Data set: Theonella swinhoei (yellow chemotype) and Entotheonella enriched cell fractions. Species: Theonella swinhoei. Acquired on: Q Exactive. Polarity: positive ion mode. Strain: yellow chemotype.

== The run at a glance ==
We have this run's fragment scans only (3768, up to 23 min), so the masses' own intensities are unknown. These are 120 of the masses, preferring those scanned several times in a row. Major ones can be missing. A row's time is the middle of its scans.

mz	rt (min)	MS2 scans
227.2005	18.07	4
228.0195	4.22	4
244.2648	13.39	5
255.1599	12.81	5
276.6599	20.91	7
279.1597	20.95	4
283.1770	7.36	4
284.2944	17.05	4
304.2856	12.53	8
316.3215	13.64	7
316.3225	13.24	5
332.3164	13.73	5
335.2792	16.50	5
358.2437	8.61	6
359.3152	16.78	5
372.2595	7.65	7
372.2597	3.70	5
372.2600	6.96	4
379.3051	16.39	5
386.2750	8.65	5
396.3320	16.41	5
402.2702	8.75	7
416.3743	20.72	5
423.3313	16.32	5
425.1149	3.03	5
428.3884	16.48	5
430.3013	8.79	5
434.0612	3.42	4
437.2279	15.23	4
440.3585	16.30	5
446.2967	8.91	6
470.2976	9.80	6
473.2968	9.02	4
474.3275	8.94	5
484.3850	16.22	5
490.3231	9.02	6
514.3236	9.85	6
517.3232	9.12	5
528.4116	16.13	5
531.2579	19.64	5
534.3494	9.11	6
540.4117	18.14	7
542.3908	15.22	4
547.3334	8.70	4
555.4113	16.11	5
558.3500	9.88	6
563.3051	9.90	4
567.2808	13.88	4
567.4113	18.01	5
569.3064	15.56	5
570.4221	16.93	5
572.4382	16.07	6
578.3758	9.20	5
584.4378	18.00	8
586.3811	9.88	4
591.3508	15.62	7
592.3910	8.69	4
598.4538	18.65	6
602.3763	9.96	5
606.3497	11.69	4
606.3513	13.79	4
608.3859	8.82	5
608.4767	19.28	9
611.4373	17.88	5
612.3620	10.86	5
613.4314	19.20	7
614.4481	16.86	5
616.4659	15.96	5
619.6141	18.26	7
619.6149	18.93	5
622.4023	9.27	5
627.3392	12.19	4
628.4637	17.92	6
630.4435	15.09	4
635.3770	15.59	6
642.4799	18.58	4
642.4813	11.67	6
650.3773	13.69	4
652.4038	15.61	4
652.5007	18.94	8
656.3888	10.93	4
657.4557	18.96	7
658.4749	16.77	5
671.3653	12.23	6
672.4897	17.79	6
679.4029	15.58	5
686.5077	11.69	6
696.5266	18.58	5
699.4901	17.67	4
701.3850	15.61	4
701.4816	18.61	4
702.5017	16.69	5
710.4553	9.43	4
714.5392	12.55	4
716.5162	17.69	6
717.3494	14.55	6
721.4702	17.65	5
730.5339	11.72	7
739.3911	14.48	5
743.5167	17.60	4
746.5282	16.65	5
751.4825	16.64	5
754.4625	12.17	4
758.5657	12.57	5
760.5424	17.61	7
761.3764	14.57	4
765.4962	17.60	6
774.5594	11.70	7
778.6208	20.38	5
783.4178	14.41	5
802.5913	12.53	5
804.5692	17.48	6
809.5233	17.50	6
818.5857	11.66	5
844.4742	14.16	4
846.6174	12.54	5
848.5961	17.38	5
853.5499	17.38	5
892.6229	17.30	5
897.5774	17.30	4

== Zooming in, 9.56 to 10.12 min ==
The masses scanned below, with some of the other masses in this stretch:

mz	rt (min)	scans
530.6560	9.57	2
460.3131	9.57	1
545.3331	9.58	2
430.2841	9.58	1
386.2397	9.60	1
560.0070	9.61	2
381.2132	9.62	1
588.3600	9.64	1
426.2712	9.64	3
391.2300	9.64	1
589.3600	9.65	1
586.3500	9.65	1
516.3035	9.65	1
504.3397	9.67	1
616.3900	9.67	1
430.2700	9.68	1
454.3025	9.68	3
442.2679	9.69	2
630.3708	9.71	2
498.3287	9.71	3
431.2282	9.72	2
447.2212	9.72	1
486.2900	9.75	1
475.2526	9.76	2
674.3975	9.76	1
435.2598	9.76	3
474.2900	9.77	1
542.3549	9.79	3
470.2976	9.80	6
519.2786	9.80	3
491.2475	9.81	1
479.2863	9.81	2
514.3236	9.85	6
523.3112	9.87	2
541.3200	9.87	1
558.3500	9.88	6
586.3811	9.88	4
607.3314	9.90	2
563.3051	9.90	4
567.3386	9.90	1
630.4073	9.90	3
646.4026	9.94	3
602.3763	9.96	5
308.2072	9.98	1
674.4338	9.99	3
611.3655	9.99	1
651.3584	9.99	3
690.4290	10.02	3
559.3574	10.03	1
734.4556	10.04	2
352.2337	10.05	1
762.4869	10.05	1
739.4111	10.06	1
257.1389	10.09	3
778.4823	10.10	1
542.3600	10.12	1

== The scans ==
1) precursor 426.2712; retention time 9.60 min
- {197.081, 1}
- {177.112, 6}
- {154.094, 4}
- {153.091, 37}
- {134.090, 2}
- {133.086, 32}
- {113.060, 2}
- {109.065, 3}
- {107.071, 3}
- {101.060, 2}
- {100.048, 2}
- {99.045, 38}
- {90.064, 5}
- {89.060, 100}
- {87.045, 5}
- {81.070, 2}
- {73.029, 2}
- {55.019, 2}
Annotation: [M+NH4]+ of C19H36O9; best candidate, uncertain: C#CCOCCOCCOCCOCCOCCOCCOCCOCCO. Estimated probability 0.61.
Peak assignments:
87.045: C4H7O2+
89.060: C4H9O2+
99.045: C5H7O2+
153.091: C9H13O2+
177.112: C8H17O4+
Candidates for C19H36O9 [M+NH4]+, with the chance of each:
C#CCOCCOCCOCCOCCOCCOCCOCCOCCO: 61%
not listed: 39%

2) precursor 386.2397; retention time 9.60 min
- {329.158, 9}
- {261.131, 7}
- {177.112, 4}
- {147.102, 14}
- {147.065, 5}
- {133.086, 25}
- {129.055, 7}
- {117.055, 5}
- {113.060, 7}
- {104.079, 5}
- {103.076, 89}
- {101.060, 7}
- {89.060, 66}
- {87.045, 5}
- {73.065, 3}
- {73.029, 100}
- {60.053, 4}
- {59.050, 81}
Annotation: Ion formula probably C16H36NO9+. Estimated probability 0.75. Class: Carboxylic acids and derivatives.
Peak assignments:
59.050: C3H7O+
73.029: C3H5O2+
87.045: C4H7O2+
89.060: C4H9O2+
101.060: C5H9O2+
103.076: C5H11O2+
113.060: C6H9O2+
117.055: C5H9O3+
129.055: C6H9O3+
147.065: C6H11O4+
147.102: C7H15O3+

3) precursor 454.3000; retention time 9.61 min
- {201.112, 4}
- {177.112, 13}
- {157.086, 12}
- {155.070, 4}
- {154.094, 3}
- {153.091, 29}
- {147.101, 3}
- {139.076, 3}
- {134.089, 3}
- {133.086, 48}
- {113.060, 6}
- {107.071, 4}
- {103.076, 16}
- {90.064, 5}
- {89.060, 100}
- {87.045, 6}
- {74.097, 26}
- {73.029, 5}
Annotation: Ion formula probably C21H44NO9+. Estimated probability 0.51.
Peak assignments:
73.029: C3H5O2+
74.097: C4H12N+
87.045: C4H7O2+
89.060: C4H9O2+
103.076: C5H11O2+
113.060: C6H9O2+
153.091: C9H13O2+
155.070: C8H11O3+
157.086: C8H13O3+
177.112: C8H17O4+

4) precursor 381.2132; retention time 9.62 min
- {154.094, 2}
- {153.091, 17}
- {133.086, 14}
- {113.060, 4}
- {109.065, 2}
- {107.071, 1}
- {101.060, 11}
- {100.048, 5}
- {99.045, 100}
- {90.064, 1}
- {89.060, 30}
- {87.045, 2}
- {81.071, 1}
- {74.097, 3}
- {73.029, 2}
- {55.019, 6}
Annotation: Tentatively C=CC(=O)OCCOCCOCCOCCOCCOCCOCCO or a related isomer (C17H32O9, [M+H]+). Estimated probability 0.50.
Peak assignments:
55.019: C3H3O+
89.060: C4H9O2+
99.045: C5H7O2+
101.060: C5H9O2+
113.060: C6H9O2+
153.091: C9H13O2+
Candidates for C17H32O9 [M+H]+, with the chance of each:
C=CC(=O)OCCOCCOCCOCCOCCOCCOCCO: 41%
not listed: 59%

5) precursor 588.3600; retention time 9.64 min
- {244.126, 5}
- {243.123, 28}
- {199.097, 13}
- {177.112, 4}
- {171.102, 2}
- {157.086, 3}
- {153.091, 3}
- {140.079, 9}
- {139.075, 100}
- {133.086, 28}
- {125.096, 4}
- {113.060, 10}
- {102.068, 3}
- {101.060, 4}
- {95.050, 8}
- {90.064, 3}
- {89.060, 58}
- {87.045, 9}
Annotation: Tentative formulas, best first: C26H54NO13+, score 0.82. Top candidate: [M+NH4]+ of C26H50O13. Under C26H54NO13+: fragment formulas: 243.123 C12H19O5+, 199.097 C10H15O4+, 177.112 C8H17O4+, 139.075 C8H11O2+, 113.060 C6H9O2+, 95.050 C6H7O+, 89.060 C4H9O2+, 87.045 C4H7O2+. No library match.

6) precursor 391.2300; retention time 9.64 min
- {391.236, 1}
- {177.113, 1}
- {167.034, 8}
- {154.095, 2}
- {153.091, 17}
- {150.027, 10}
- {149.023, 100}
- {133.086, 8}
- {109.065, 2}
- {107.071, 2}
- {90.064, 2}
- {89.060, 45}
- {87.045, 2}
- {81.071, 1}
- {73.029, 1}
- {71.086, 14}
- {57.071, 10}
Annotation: By mass alone: 89.060 C4H9O2+, 71.086 C5H11+, 57.071 C4H9+. Possible markers: 89.060 (polyethylene glycol unit). No confident formula. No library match.

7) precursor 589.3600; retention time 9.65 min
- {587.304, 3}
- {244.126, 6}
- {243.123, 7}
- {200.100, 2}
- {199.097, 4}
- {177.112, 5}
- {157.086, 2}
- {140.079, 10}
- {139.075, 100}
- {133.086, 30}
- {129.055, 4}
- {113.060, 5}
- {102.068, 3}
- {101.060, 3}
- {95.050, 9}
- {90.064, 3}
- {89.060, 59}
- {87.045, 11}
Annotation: Tentative formulas, best first: C30H53O11+, score 0.68; C31H49N4O7+, score 0.12. Top candidate: [M+H]+ of C30H52O11. Under C30H53O11+: fragment formulas: 243.123 C12H19O5+, 199.097 C10H15O4+, 177.112 C8H17O4+, 139.075 C8H11O2+, 129.055 C6H9O3+, 113.060 C6H9O2+, 95.050 C6H7O+, 89.060 C4H9O2+, 87.045 C4H7O2+. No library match.

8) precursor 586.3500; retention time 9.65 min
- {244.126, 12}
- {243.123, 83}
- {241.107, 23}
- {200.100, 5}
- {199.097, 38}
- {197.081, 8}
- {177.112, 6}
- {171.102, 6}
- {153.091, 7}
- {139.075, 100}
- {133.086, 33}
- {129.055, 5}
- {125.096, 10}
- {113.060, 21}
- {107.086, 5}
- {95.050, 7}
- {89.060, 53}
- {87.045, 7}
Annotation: By mass alone: 113.060 C6H9O2+, 95.050 C6H7O+, 89.060 C4H9O2+, 87.045 C4H7O2+. Possible markers: 89.060 (polyethylene glycol unit). Tentative formulas, best first: C30H53NO8P+, score 0.21. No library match.

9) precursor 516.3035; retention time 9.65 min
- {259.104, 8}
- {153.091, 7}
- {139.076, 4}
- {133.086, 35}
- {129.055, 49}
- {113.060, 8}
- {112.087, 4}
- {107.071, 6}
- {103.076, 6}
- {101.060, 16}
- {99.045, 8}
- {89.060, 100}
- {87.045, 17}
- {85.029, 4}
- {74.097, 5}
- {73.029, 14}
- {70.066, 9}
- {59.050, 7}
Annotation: By mass alone: 107.071 C4H11O3+, 103.076 C5H11O2+, 101.060 C5H9O2+, 99.045 C5H7O2+, 89.060 C4H9O2+, 87.045 C4H7O2+, 73.029 C3H5O2+, 70.066 C4H8N+, 59.050 C3H7O+. Possible markers: 89.060 (polyethylene glycol unit). Tentative formulas, best first: C22H46NO12+, score 0.25. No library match.

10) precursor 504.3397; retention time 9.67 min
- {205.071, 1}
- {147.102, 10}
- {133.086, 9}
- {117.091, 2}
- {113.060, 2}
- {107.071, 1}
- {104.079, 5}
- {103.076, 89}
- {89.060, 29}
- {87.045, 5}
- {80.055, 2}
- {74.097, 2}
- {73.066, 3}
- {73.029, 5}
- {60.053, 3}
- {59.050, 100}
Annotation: Tentatively COCCOCCOCCOCCOCCOCCOCCOCCOCCOCCOC or a related isomer (C22H46O11, [M+NH4]+). Estimated probability 0.51. Class: Organooxygen compounds.
Peak assignments:
59.050: C3H7O+
73.029: C3H5O2+
87.045: C4H7O2+
89.060: C4H9O2+
103.076: C5H11O2+
147.102: C7H15O3+
Candidates for C22H46O11 [M+NH4]+, with the chance of each:
COCCOCCOCCOCCOCCOCCOCCOCCOCCOCCOC: 41%
not listed: 59%

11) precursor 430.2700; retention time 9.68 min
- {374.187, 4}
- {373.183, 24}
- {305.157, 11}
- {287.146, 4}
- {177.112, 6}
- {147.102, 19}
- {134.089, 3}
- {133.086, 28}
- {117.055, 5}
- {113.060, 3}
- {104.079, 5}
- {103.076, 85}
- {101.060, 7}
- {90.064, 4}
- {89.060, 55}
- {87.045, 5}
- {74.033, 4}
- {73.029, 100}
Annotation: By mass alone: 103.076 C5H11O2+, 101.060 C5H9O2+, 89.060 C4H9O2+, 73.029 C3H5O2+. Possible markers: 89.060 (polyethylene glycol unit). No confident formula. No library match.

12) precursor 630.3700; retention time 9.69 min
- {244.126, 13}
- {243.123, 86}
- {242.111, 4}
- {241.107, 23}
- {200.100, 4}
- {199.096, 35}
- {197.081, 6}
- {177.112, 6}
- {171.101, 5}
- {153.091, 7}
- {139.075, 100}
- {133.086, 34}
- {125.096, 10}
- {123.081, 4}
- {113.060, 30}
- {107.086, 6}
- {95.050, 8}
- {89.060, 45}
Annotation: Tentative formulas, best first: C28H56NO14+, score 0.55. Top candidate: [M+NH4]+ of C28H52O14. Under C28H56NO14+: peaks explained: 243.123 C12H19O5+, 241.107 C12H17O5+, 199.096 C10H15O4+, 197.081 C10H13O4+, 177.112 C8H17O4+, 171.101 C9H15O3+, 153.091 C9H13O2+, 139.075 C8H11O2+, 125.096 C8H13O+, 113.060 C6H9O2+, 107.086 C8H11+, 95.050 C6H7O+, 89.060 C4H9O2+. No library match.

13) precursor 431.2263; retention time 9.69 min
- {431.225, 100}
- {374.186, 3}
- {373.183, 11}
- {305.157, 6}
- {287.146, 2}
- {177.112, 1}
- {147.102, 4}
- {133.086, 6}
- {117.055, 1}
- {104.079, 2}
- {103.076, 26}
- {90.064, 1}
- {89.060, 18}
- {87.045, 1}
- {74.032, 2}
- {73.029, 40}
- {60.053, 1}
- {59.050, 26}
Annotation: Elutes with scan 1, and together they fit one molecule, C19H36O9, as [M+NH4]+ there and [M+Na]+ here. [M+Na]+ of C19H36O9; best candidate, uncertain: C#CCOCCOCCOCCOCCOCCOCCOCCOCCO. Another ion of the same compound would help confirm this. Estimated probability 0.57.
Peak assignments:
59.050: C3H7O+
73.029: C3H5O2+
89.060: C4H9O2+
103.076: C5H11O2+
147.102: C7H15O3+
287.146: C12H24NaO6+
305.157: C12H26NaO7+
373.183: C16H30NaO8+ loss of C3H6O
431.225: C19H36NaO9+ (precursor)

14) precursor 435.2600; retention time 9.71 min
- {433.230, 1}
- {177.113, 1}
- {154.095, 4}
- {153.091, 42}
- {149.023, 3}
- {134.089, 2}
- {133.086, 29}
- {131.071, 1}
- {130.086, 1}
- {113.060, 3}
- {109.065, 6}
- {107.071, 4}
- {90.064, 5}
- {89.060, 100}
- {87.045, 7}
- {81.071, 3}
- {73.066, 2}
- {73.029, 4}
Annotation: Tentative formulas, best first: C21H39O9+, score 0.87. Top candidate: [M+H]+ of C21H38O9. Under C21H39O9+: fragments: 153.091 C9H13O2+, 109.065 C7H9O+, 89.060 C4H9O2+, 87.045 C4H7O2+. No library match.

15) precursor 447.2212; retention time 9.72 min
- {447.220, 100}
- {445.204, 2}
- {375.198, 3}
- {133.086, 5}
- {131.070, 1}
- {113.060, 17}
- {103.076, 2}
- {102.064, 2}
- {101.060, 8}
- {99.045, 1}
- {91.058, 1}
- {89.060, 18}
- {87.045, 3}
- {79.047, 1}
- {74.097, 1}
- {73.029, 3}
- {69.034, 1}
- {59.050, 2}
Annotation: Tentative formulas, best first: C25H35O5S+, score 0.71. Under C25H35O5S+: assigned product ions: 375.198 C25H27O3+, 113.060 C6H9O2+, 103.076 C5H11O2+, 101.060 C5H9O2+, 87.045 C4H7O2+, 73.029 C3H5O2+, 59.050 C3H7O+. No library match.

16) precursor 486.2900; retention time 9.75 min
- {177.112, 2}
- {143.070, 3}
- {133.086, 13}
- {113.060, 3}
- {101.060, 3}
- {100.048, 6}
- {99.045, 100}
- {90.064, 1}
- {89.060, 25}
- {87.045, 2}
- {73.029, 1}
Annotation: [M+NH4]+ of C21H40O11; best candidate, uncertain: C=CC(=O)OCCOCCOCCOCCOCCOCCOCCOCCOCCO. Estimated probability 0.66. Class: Carboxylic acids and derivatives.
Peak assignments:
89.060: C4H9O2+
99.045: C5H7O2+
Candidates for C21H40O11 [M+NH4]+, with the chance of each:
C=CC(=O)OCCOCCOCCOCCOCCOCCOCCOCCOCCO: 66%
COC=C(C)C(=O)OCCOCCOCCOCCOCCOCCOCCOCCO: 6%
not listed: 28%

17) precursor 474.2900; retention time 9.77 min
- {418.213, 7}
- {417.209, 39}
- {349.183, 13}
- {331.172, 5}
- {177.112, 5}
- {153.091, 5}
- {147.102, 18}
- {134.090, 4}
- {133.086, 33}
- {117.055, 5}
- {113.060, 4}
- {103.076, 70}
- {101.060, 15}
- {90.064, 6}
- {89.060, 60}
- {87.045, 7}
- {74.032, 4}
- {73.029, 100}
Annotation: By mass alone: 103.076 C5H11O2+, 101.060 C5H9O2+, 89.060 C4H9O2+, 87.045 C4H7O2+, 73.029 C3H5O2+. Possible markers: 89.060 (polyethylene glycol unit). No confident formula. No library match.

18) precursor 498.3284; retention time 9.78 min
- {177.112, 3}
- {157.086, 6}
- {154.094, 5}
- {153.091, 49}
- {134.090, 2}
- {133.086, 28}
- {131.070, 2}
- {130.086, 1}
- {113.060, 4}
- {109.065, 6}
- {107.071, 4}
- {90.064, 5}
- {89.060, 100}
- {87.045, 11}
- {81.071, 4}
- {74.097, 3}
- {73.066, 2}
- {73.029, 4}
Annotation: Tentative formulas, best first: C23H48NO10+, score 0.70. Top candidate: [M+NH4]+ of C23H44O10. Under C23H48NO10+: assigned ions: 157.086 C8H13O3+, 153.091 C9H13O2+, 109.065 C7H9O+, 107.071 C4H11O3+, 89.060 C4H9O2+, 87.045 C4H7O2+, 81.071 C6H9+, 73.029 C3H5O2+. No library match.

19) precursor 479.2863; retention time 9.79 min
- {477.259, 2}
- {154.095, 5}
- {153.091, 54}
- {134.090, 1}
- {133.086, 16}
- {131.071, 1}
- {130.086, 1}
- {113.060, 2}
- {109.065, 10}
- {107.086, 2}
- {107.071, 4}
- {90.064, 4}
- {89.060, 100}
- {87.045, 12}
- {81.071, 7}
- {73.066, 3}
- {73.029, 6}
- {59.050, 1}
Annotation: Tentative formulas, best first: C23H43O10+, score 0.84. Top candidate: [M+H]+ of C23H42O10. Under C23H43O10+: assigned product ions: 153.091 C9H13O2+, 109.065 C7H9O+, 89.060 C4H9O2+, 87.045 C4H7O2+, 81.071 C6H9+, 73.029 C3H5O2+. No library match.

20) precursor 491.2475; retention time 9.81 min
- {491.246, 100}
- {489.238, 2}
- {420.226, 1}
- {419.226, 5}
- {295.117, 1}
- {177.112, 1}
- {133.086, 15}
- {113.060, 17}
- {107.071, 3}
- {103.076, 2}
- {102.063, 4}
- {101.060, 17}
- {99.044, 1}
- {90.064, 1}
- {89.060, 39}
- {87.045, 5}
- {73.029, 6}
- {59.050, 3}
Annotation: [M+Na]+ of C21H40O11; best candidate, uncertain: C=CC(=O)OCCOCCOCCOCCOCCOCCOCCOCCOCCO. Another ion of the same compound would help confirm this. Estimated probability 0.60.
Peak assignments:
59.050: C3H7O+
73.029: C3H5O2+
87.045: C4H7O2+
89.060: C4H9O2+
101.060: C5H9O2+
103.076: C5H11O2+
107.071: C4H11O3+
113.060: C6H9O2+
419.226: C18H36NaO9+ loss of C3H4O2
491.246: C21H40NaO11+ (precursor)

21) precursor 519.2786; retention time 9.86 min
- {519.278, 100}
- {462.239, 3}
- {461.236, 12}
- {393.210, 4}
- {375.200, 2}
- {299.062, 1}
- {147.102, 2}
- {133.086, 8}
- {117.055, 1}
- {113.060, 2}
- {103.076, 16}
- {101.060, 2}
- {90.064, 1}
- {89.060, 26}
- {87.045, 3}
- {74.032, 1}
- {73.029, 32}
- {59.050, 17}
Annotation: By mass alone: 113.060 C6H9O2+, 103.076 C5H11O2+, 101.060 C5H9O2+, 89.060 C4H9O2+, 87.045 C4H7O2+, 73.029 C3H5O2+, 59.050 C3H7O+. Possible markers: 89.060 (polyethylene glycol unit). Tentative formulas, best first: C23H44NaO11+, score 0.25; C29H43O6S+, score 0.14. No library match.

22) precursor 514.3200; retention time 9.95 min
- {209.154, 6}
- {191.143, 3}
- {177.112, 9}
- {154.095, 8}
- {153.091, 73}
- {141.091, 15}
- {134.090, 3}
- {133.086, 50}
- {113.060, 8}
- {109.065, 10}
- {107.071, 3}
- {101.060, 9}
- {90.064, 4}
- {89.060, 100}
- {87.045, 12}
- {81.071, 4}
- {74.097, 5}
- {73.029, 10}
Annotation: Tentative formulas, best first: C27H48NO6S+, score 0.75. Top candidate: [M+H]+ of C27H47NO6S. Under C27H48NO6S+: peaks explained: 209.154 C13H21O2+, 153.091 C9H13O2+, 141.091 C8H13O2+, 113.060 C6H9O2+, 109.065 C7H9O+, 101.060 C5H9O2+, 87.045 C4H7O2+, 74.097 C4H12N+, 73.029 C3H5O2+. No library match.

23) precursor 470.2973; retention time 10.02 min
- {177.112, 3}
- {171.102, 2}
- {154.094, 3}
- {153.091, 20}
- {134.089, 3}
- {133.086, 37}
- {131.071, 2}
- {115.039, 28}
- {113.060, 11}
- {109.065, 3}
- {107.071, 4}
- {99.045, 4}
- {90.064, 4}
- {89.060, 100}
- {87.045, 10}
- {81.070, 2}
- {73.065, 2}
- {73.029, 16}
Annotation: Ion formula probably C21H44NO10+. Estimated probability 0.52.
Peak assignments:
73.029: C3H5O2+
87.045: C4H7O2+
89.060: C4H9O2+
99.045: C5H7O2+
113.060: C6H9O2+
115.039: C5H7O3+
153.091: C9H13O2+
Candidates for C21H40O10 [M+NH4]+, with the chance of each:
C#CCOCCOCCOCCOCCOCCOCCOCCOCCOCCO: 29%
not listed: 71%

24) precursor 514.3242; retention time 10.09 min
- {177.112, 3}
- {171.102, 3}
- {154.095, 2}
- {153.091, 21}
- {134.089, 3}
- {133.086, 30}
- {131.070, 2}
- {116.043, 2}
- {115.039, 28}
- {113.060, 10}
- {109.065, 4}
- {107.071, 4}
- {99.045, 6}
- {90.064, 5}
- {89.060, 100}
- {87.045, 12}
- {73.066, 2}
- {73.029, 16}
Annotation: Tentative formulas, best first: C23H48NO11+, score 0.50. Top candidate: [M+NH4]+ of C23H44O11. Under C23H48NO11+: fragments: 153.091 C9H13O2+, 115.039 C5H7O3+, 113.060 C6H9O2+, 99.045 C5H7O2+, 89.060 C4H9O2+, 87.045 C4H7O2+, 73.029 C3H5O2+. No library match.

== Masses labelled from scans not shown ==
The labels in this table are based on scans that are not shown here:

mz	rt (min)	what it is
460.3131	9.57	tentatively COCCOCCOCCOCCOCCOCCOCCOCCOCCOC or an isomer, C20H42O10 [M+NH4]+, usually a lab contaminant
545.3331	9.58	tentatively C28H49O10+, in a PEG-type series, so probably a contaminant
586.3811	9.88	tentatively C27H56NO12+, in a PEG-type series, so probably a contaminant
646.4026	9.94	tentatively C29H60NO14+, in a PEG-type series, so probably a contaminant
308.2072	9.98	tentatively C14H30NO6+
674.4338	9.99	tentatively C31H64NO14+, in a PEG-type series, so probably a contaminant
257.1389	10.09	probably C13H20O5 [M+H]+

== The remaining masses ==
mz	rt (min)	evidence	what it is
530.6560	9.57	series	likely a PEG-type polymer or detergent, one of a series 44.026 Da apart in neutral mass
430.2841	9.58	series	likely a PEG-type polymer or detergent, one of a series 44.026 Da apart in neutral mass
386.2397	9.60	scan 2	tentatively C16H36NO9+
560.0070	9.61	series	likely a PEG-type polymer or detergent, one of a series 44.026 Da apart in neutral mass
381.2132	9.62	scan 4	tentatively C=CC(=O)OCCOCCOCCOCCOCCOCCOCCO or an isomer, C17H32O9 [M+H]+, usually a lab contaminant
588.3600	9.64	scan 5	unassigned
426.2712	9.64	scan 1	tentatively C#CCOCCOCCOCCOCCOCCOCCOCCOCCO, C19H36O9 [M+NH4]+, usually a lab contaminant
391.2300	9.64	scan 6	unassigned
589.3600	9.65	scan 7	unassigned
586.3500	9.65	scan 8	unassigned
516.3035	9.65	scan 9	unassigned
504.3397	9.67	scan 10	tentatively COCCOCCOCCOCCOCCOCCOCCOCCOCCOCCOC or an isomer, C22H46O11 [M+NH4]+, usually a lab contaminant
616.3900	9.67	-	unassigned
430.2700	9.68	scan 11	unassigned
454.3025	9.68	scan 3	tentatively C21H44NO9+, in a PEG-type series, so probably a contaminant
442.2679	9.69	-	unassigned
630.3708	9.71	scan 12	unassigned
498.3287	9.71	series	likely a PEG-type polymer or detergent, one of a series 44.026 Da apart in neutral mass
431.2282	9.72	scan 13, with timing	probably [M+Na]+ of the molecule that gives 426.2712 (tentatively C#CCOCCOCCOCCOCCOCCOCCOCCOCCO), usually a lab contaminant
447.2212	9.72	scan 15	unassigned
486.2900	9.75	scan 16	tentatively C=CC(=O)OCCOCCOCCOCCOCCOCCOCCOCCOCCO, C21H40O11 [M+NH4]+, usually a lab contaminant
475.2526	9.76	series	likely a PEG-type polymer or detergent, one of a series 44.026 Da apart in neutral mass
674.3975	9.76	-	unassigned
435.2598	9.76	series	likely a PEG-type polymer or detergent, one of a series 44.026 Da apart in neutral mass
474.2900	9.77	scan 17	unassigned
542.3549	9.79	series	likely a PEG-type polymer or detergent, one of a series 44.026 Da apart in neutral mass
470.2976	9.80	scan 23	tentatively C21H44NO10+, in a PEG-type series, so probably a contaminant
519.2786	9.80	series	likely a PEG-type polymer or detergent, one of a series 44.026 Da apart in neutral mass
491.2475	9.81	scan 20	tentatively C=CC(=O)OCCOCCOCCOCCOCCOCCOCCOCCOCCO, C21H40O11 [M+Na]+, usually a lab contaminant
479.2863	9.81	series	likely a PEG-type polymer or detergent, one of a series 44.026 Da apart in neutral mass
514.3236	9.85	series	likely a PEG-type polymer or detergent, one of a series 44.026 Da apart in neutral mass
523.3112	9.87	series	likely a PEG-type polymer or detergent, one of a series 44.026 Da apart in neutral mass
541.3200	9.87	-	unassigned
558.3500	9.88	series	likely a PEG-type polymer or detergent, one of a series 44.026 Da apart in neutral mass
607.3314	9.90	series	likely a PEG-type polymer or detergent, one of a series 44.026 Da apart in neutral mass
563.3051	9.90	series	likely a PEG-type polymer or detergent, one of a series 44.026 Da apart in neutral mass
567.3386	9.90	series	likely a PEG-type polymer or detergent, one of a series 44.026 Da apart in neutral mass
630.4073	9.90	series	likely a PEG-type polymer or detergent, one of a series 44.026 Da apart in neutral mass
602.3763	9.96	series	likely a PEG-type polymer or detergent, one of a series 44.026 Da apart in neutral mass
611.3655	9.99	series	likely a PEG-type polymer or detergent, one of a series 44.026 Da apart in neutral mass
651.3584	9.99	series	likely a PEG-type polymer or detergent, one of a series 44.026 Da apart in neutral mass
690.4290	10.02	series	likely a PEG-type polymer or detergent, one of a series 44.026 Da apart in neutral mass
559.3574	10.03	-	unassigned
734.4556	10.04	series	likely a PEG-type polymer or detergent, one of a series 44.026 Da apart in neutral mass
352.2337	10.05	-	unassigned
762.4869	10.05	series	likely a PEG-type polymer or detergent, one of a series 44.026 Da apart in neutral mass
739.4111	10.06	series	likely a PEG-type polymer or detergent, one of a series 44.026 Da apart in neutral mass
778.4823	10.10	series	likely a PEG-type polymer or detergent, one of a series 44.026 Da apart in neutral mass
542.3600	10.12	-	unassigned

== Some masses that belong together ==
- At 9.64 min, 2 masses probably come from one molecule, tentatively C#CCOCCOCCOCCOCCOCCOCCOCCOCCO (C19H36O9), usually a lab contaminant: 426.2712 [M+NH4]+ and 431.2282 [M+Na]+.